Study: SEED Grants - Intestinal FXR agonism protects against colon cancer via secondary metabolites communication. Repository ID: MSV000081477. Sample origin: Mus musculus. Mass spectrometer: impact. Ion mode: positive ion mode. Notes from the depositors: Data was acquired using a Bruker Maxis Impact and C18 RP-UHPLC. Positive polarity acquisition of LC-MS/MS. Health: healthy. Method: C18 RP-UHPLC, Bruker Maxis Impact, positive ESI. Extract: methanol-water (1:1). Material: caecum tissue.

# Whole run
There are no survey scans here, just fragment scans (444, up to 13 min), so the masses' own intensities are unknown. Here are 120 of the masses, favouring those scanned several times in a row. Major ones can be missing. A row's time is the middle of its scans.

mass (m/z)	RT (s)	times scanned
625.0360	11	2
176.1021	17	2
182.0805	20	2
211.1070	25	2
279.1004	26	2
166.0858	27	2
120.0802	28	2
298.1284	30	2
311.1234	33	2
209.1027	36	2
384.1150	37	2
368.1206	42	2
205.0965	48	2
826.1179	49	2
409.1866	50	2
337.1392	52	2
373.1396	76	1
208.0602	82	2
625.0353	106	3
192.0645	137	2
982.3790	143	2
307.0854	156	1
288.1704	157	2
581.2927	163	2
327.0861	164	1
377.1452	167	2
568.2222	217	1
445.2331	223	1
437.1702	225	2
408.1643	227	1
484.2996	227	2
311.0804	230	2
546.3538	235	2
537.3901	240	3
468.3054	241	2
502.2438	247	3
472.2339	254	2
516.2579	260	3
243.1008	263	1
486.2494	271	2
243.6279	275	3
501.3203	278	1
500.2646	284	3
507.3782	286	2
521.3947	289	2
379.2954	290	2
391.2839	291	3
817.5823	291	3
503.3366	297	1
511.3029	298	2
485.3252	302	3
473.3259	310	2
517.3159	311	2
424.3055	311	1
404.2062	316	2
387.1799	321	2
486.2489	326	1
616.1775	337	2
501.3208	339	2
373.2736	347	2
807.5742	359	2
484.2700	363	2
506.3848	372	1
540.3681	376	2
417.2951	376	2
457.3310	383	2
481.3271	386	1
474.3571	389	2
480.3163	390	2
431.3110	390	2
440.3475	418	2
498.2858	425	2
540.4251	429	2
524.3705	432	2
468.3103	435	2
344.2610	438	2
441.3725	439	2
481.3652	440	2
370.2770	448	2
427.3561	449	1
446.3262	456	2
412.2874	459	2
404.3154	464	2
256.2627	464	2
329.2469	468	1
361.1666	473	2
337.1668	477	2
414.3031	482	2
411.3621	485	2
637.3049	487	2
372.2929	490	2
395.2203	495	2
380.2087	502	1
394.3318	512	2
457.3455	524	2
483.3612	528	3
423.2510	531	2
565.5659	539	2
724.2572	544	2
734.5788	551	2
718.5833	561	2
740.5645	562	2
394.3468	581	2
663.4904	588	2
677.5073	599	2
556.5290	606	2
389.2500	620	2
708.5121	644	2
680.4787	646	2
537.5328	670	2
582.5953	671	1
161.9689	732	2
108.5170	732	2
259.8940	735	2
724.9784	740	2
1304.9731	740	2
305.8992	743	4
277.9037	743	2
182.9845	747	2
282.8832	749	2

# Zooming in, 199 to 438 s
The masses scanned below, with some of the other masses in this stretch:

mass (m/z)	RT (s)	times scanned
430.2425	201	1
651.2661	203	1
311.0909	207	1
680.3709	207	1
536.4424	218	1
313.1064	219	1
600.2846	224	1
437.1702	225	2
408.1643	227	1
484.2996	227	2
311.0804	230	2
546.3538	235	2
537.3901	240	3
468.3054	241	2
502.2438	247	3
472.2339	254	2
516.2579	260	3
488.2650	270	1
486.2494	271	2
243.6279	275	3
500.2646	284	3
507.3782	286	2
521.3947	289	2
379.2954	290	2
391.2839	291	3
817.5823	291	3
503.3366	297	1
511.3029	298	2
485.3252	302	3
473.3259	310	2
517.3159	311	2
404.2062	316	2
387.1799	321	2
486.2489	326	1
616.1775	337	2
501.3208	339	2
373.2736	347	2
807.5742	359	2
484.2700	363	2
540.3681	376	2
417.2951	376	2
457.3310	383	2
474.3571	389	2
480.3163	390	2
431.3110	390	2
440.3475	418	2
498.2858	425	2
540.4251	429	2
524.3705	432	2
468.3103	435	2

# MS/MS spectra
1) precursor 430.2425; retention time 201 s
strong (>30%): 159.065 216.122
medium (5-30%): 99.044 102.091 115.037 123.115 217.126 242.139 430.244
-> [M+H]+ of C21H35NO8, probably COC(=O)CCC(=O)OCCN1C(C)(C)CC(OC(=O)CCC(=O)OC)CC1(C)C. Class: Carboxylic acids and derivatives.
Annotated peaks: m/z 99.044 C5H7O2+ | m/z 102.091 C5H12NO+ | m/z 159.065 C7H11O4+ from *CCOC(=O)CCC(=O)OC | m/z 216.122 C10H18NO4+ | m/z 430.244 C21H36NO8+ (precursor)
Chance of each structure for C21H35NO8 [M+H]+: COC(=O)CCC(=O)OCCN1C(C)(C)CC(OC(=O)CCC(=O)OC)CC1(C)C, p=0.76 | not listed, p=0.24

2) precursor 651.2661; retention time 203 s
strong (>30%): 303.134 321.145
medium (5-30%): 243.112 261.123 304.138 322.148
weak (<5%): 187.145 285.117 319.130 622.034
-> Best ion formula, uncertain: C33H39N4O10+.
Annotated peaks: m/z 243.112 C14H15N2O2+ | m/z 261.123 C14H17N2O3+ | m/z 303.134 C16H19N2O4+ | m/z 321.145 C16H21N2O5+

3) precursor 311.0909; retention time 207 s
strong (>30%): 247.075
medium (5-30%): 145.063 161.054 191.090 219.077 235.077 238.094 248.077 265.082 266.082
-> Ion C18H15O5+, likely [M+H]+ of C18H14O5; structure open. A better scan would help confirm this.
Annotated peaks: m/z 247.075 C17H11O2+

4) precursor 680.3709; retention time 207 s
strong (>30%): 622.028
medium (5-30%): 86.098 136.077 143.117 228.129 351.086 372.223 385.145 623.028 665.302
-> Best ion formula, uncertain: C30H50N9O9+. This spectrum alone may not be enough to confirm it. Much of the strong signal is not assigned to this ion.

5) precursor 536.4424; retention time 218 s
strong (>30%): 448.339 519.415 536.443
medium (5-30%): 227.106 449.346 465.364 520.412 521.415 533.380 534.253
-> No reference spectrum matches. Ranked ion formulas (unconfirmed): C31H58N3O4+ 0.64. Under C31H58N3O4+: fragments: 519.415 C31H55N2O4+, 465.364 C27H49N2O4+, 448.339 C27H46NO4+, 227.106 C15H15O2+. Mass differences fit NH3 to 519.415.

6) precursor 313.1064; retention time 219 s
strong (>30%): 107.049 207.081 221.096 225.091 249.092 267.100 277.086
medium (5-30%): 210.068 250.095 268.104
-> Ion C18H17O5+, likely [M+H]+ of C18H16O5; structure open.
Annotated peaks: m/z 107.049 C7H7O+ | m/z 207.081 C15H11O+ | m/z 221.096 C16H13O+ | m/z 225.091 C15H13O2+ | m/z 267.100 C17H15O3+

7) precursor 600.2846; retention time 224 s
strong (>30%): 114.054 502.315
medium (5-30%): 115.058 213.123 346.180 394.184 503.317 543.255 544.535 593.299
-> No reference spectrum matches. Formula: undetermined. Small ions: 114.054 C5H8NO2+.

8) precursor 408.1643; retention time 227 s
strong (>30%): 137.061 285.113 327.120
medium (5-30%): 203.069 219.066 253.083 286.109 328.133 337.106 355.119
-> Best ion formula, uncertain: C20H26NO8+.

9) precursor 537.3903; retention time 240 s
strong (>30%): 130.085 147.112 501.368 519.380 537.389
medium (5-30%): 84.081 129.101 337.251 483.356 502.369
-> Ion C30H53N2O6+, likely [M+H]+ of C30H52N2O6; structure open. Class: Steroids and steroid derivatives.
Annotated peaks: m/z 84.081 C5H10N+ | m/z 129.101 C6H13N2O+ | m/z 130.085 C6H12NO2+ | m/z 147.112 C6H15N2O2+ | m/z 483.356 C30H47N2O3+ | m/z 501.368 C30H49N2O4+ | m/z 537.389 C30H53N2O6+ (precursor)

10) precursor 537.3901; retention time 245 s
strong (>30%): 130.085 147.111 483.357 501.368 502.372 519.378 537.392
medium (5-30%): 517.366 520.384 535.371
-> Level 3: C30H52N2O6 | [M+H]+ | Lys-bMCA or isomer | CC(CCC(=O)NC(CCCCN)C(=O)O)C1CCC2C3C(O)C(O)C4CC(O)CCC4(C)C3CCC12C.
Annotated peaks: m/z 130.085 C6H12NO2+ | m/z 147.111 C6H15N2O2+ | m/z 483.357 C30H47N2O3+ | m/z 501.368 C30H49N2O4+ | m/z 519.378 C30H51N2O5+ | m/z 520.384 C30H52N2O5+• | m/z 537.392 C30H53N2O6+ (precursor)

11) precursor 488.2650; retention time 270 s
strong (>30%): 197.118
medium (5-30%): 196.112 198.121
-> Best ion formula, uncertain: C27H38NO7+. A better scan would help confirm this.

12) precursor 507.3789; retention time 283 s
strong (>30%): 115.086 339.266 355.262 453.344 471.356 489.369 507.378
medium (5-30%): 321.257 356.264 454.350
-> Ion C29H51N2O5+, likely [M+H]+ of C29H50N2O5; structure open. Class: Steroids and steroid derivatives.
Annotated peaks: m/z 115.086 C5H11N2O+ | m/z 453.344 C29H45N2O2+ | m/z 454.350 C26H48NO5+ | m/z 471.356 C29H47N2O3+ | m/z 489.369 C29H49N2O4+ | m/z 507.378 C29H51N2O5+ (precursor)
Chance of each structure for C29H50N2O5 [M+H]+: CC(CCC(=O)NC(CCCN)C(=O)O)C1CCC2C3C(O)CC4CCCCC4(C)C3CC(O)C12C (in silico), p=0.05 | Ornithine-DCA, CC(CCC(=O)NC(CCCN)C(=O)O)C1CCC2C3CCC4CC(O)CCC4(C)C3CC(O)C12C (in silico), p=0.05 | CC(CCC(=O)NCCCC(N)C(=O)O)C1CCC2C3CCC4CC(O)CCC4(C)C3CC(O)C12C (in silico), p=0.03 | not listed, p=0.87

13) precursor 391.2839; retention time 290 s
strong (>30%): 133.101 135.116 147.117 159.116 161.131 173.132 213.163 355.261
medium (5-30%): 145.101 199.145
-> Ion C24H39O4+, likely [M+H]+ of C24H38O4; structure open. Class: Steroids and steroid derivatives.
Annotated peaks: m/z 133.101 C10H13+ | m/z 135.116 C10H15+ | m/z 145.101 C11H13+ | m/z 147.117 C11H15+ | m/z 159.116 C12H15+ | m/z 161.131 C12H17+ | m/z 173.132 C13H17+ | m/z 213.163 C16H21+ | m/z 355.261 C24H35O2+
Chance of each structure: CC(CCC(=O)O)C1CCC2C3CC(=O)C4CC(O)CCC4(C)C3CCC12C as [M+H]+, p=0.16 | 3beta,7beta-Dihydroxychol-5-en-24-oic Acid, CC(CCC(=O)O)C1CCC2C3C(O)C=C4CC(O)CCC4(C)C3CCC12C as [M+H]+, p=0.06 | Muricholic acid, CC(CCC(=O)O)C1CCC2C3C(O)C(O)C4CC(O)CCC4(C)C3CCC12C as [M+H-H2O]+, p=0.04 | 12alpha-hydroxy-3-oxo-5beta-cholan-24-oate, CC(CCC(=O)O)C1CCC2C3CCC4CC(=O)CCC4(C)C3CC(O)C12C as [M+H]+, p=0.04 | not listed, p=0.70

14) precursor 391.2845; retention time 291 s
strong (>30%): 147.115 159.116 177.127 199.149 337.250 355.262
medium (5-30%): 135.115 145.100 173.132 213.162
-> Ion C24H39O4+, likely [M+H]+ of C24H38O4; structure open. Class: Steroids and steroid derivatives.
Annotated peaks: m/z 135.115 C10H15+ | m/z 145.100 C11H13+ | m/z 159.116 C12H15+ | m/z 173.132 C13H17+ | m/z 177.127 C12H17O+ | m/z 213.162 C16H21+ | m/z 337.250 C24H33O+ | m/z 355.262 C24H35O2+
Chance of each structure: CC(CCC(=O)O)C1CCC2C3CC(=O)C4CC(O)CCC4(C)C3CCC12C as [M+H]+, p=0.16 | 3beta,7beta-Dihydroxychol-5-en-24-oic Acid, CC(CCC(=O)O)C1CCC2C3C(O)C=C4CC(O)CCC4(C)C3CCC12C as [M+H]+, p=0.06 | Muricholic acid, CC(CCC(=O)O)C1CCC2C3C(O)C(O)C4CC(O)CCC4(C)C3CCC12C as [M+H-H2O]+, p=0.04 | 12alpha-hydroxy-3-oxo-5beta-cholan-24-oate, CC(CCC(=O)O)C1CCC2C3CCC4CC(=O)CCC4(C)C3CC(O)C12C as [M+H]+, p=0.04 | not listed, p=0.70

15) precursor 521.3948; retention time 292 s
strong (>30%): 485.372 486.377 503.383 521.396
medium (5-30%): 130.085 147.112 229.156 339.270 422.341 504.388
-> Lys-DCA, CC(CCC(=O)NC(CCCCN)C(=O)O)C1CCC2C3CCC4CC(O)CCC4(C)C3CC(O)C12C or a close isomer (C30H52N2O5, [M+H]+). Class: Steroids and steroid derivatives.
Annotated peaks: m/z 130.085 C6H12NO2+ | m/z 147.112 C6H15N2O2+ | m/z 422.341 C29H44NO+ | m/z 485.372 C30H49N2O3+ | m/z 503.383 C30H51N2O4+ | m/z 521.396 C30H53N2O5+ (precursor)
Chance of each structure for C30H52N2O5 [M+H]+: Lys-DCA, CC(CCC(=O)NC(CCCCN)C(=O)O)C1CCC2C3CCC4CC(O)CCC4(C)C3CC(O)C12C, p=0.15 | CC(CCC(=O)NCCCCC(N)C(=O)O)C1CCC2C3CCC4CC(O)CCC4(C)C3CC(O)C12C, p=0.03 | not listed, p=0.82

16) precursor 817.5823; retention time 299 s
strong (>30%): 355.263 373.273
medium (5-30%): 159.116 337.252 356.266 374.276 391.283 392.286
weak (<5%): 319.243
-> The ion is C48H81O10+. Class: Steroids and steroid derivatives.
Annotated peaks: m/z 159.116 C12H15+ | m/z 337.252 C24H33O+ | m/z 355.263 C24H35O2+ | m/z 373.273 C24H37O3+ | m/z 391.283 C24H39O4+

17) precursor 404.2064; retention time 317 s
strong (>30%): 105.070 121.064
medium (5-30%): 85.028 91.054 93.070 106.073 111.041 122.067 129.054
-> Ion C22H30NO6+, likely [M+NH4]+ of C22H26O6; structure open.
Annotated peaks: m/z 85.028 C4H5O2+ | m/z 91.054 C7H7+ | m/z 93.070 C7H9+ | m/z 105.070 C8H9+ | m/z 121.064 C8H9O+ | m/z 129.054 C6H9O3+
Chance of each structure for C22H26O6 [M+NH4]+: Cc1ccc(C2OC3COC(c4ccc(C)cc4)OC3C(C(O)CO)O2)cc1, p=0.46 | Cc1ccc(C2OCC(C(O)C(O)C3COC(c4ccc(C)cc4)O3)O2)cc1, p=0.08 | Cc1ccccc1C1OC2COC(c3ccccc3C)OC2C(C(O)CO)O1, p=0.05 | Cc1ccc(C2OCC(C3OC(c4ccc(C)cc4)OC3C(O)CO)O2)cc1, p=0.05 | not listed, p=0.36

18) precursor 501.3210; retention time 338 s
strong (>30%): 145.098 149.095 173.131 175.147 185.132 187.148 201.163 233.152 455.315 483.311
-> The ion is C30H45O6+.
Annotated peaks: m/z 149.095 C10H13O+ | m/z 173.131 C13H17+ | m/z 175.147 C13H19+ | m/z 185.132 C14H17+ | m/z 187.148 C14H19+ | m/z 201.163 C15H21+ | m/z 233.152 C15H21O2+ | m/z 455.315 C29H43O4+ | m/z 483.311 C30H43O5+

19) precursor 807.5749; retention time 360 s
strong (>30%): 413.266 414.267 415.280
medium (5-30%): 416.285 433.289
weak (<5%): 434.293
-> The ion is C48H80NaO8+. Class: Steroids and steroid derivatives.
Annotated peaks: m/z 415.280 C24H40NaO4+
Chance of each structure for C24H40O4 [2M+Na]+: ChenoDeoxyCholic acid, CC(CCC(=O)O)C1CCC2C3C(O)CC4CC(O)CCC4(C)C3CCC12C, p=0.12 | Hyodeoxycholic acid, CC(CCC(=O)O)C1CCC2C3CC(O)C4CC(O)CCC4(C)C3CCC12C, p=0.09 | CC(CCC(=O)O)C1CCC2C3CCC4CC(O)CCC4(C)C3C(O)CC12C, p=0.07 | Isodeoxycholic acid, CC(CCC(=O)O)C1CCC2C3C(O)CC4CCCCC4(C)C3CC(O)C12C, p=0.03 | not listed, p=0.69

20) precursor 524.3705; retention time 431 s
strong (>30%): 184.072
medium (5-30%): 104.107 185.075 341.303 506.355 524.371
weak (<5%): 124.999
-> Lipid: LPC 18:0 (C26H54NO7P, [M+H]+).
Annotated peaks: m/z 104.107 C5H14NO+ | m/z 124.999 C2H6O4P+ | m/z 184.072 C5H15NO4P+ | m/z 341.303 C21H41O3+ | m/z 524.371 C26H55NO7P+ (precursor)

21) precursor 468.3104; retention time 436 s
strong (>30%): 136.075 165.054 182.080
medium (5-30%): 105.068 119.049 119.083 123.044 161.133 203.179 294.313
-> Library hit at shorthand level: FA 20:4 amide of tyrosine | C29H41NO4 | [M+H]+. The chain is known only by its carbons and double bonds. Belongs to N-acyl amide.
Annotated peaks: m/z 119.049 C8H7O+ | m/z 123.044 C7H7O2+ | m/z 136.075 C8H10NO+ | m/z 165.054 C9H9O3+ | m/z 182.080 C9H12NO3+ | m/z 203.179 C15H23+

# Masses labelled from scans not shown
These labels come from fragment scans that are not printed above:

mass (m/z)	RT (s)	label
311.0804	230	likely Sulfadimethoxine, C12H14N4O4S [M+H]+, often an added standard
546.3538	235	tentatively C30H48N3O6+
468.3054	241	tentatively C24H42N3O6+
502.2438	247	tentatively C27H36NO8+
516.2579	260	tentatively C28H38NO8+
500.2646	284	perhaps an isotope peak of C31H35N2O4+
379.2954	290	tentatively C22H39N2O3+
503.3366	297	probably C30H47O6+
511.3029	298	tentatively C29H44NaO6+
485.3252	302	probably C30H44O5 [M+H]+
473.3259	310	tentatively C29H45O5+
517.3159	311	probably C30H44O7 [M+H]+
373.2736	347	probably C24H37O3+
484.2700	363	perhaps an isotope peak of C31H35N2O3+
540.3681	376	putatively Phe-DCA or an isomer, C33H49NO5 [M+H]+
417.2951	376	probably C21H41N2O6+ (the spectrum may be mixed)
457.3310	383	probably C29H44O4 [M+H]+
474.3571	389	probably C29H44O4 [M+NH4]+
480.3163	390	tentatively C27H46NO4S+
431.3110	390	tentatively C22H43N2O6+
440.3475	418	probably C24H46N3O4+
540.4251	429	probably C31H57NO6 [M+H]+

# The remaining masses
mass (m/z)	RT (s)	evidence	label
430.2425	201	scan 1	likely COC(=O)CCC(=O)OCCN1C(C)(C)CC(OC(=O)CCC(=O)OC)CC1(C)C, C21H35NO8 [M+H]+, usually a lab contaminant
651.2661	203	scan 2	tentatively C33H39N4O10+
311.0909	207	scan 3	probably C18H14O5 [M+H]+
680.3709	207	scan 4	tentatively C30H50N9O9+ (the spectrum may be mixed)
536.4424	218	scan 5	unlabelled
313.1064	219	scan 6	probably C18H16O5 [M+H]+
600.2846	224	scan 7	unlabelled
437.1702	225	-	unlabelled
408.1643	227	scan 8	tentatively C20H26NO8+
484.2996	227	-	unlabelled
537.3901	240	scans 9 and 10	tentatively Lys-bMCA or an isomer, C30H52N2O6 [M+H]+
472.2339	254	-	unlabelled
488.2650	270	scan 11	tentatively C27H38NO7+
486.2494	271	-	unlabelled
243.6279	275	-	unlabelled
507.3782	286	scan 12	probably C29H50N2O5 [M+H]+
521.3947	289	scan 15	Lys-DCA or an isomer, C30H52N2O5 [M+H]+
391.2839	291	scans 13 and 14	probably C24H38O4 [M+H]+
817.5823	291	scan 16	C48H81O10+
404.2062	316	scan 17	probably C22H26O6 [M+NH4]+
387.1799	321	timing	probably [M+H]+ of the molecule that gives 404.2062 (C22H26O6)
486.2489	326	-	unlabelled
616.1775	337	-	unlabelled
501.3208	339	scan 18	C30H45O6+
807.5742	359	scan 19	C48H80NaO8+
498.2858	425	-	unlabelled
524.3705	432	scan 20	LPC 18:0, C26H54NO7P [M+H]+
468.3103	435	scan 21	putatively FA 20:4 amide of tyrosine, C29H41NO4 [M+H]+

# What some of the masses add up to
- At 316 s, 2 masses probably come from one molecule, C22H26O6: 404.2062 [M+NH4]+ and 387.1799 [M+H]+.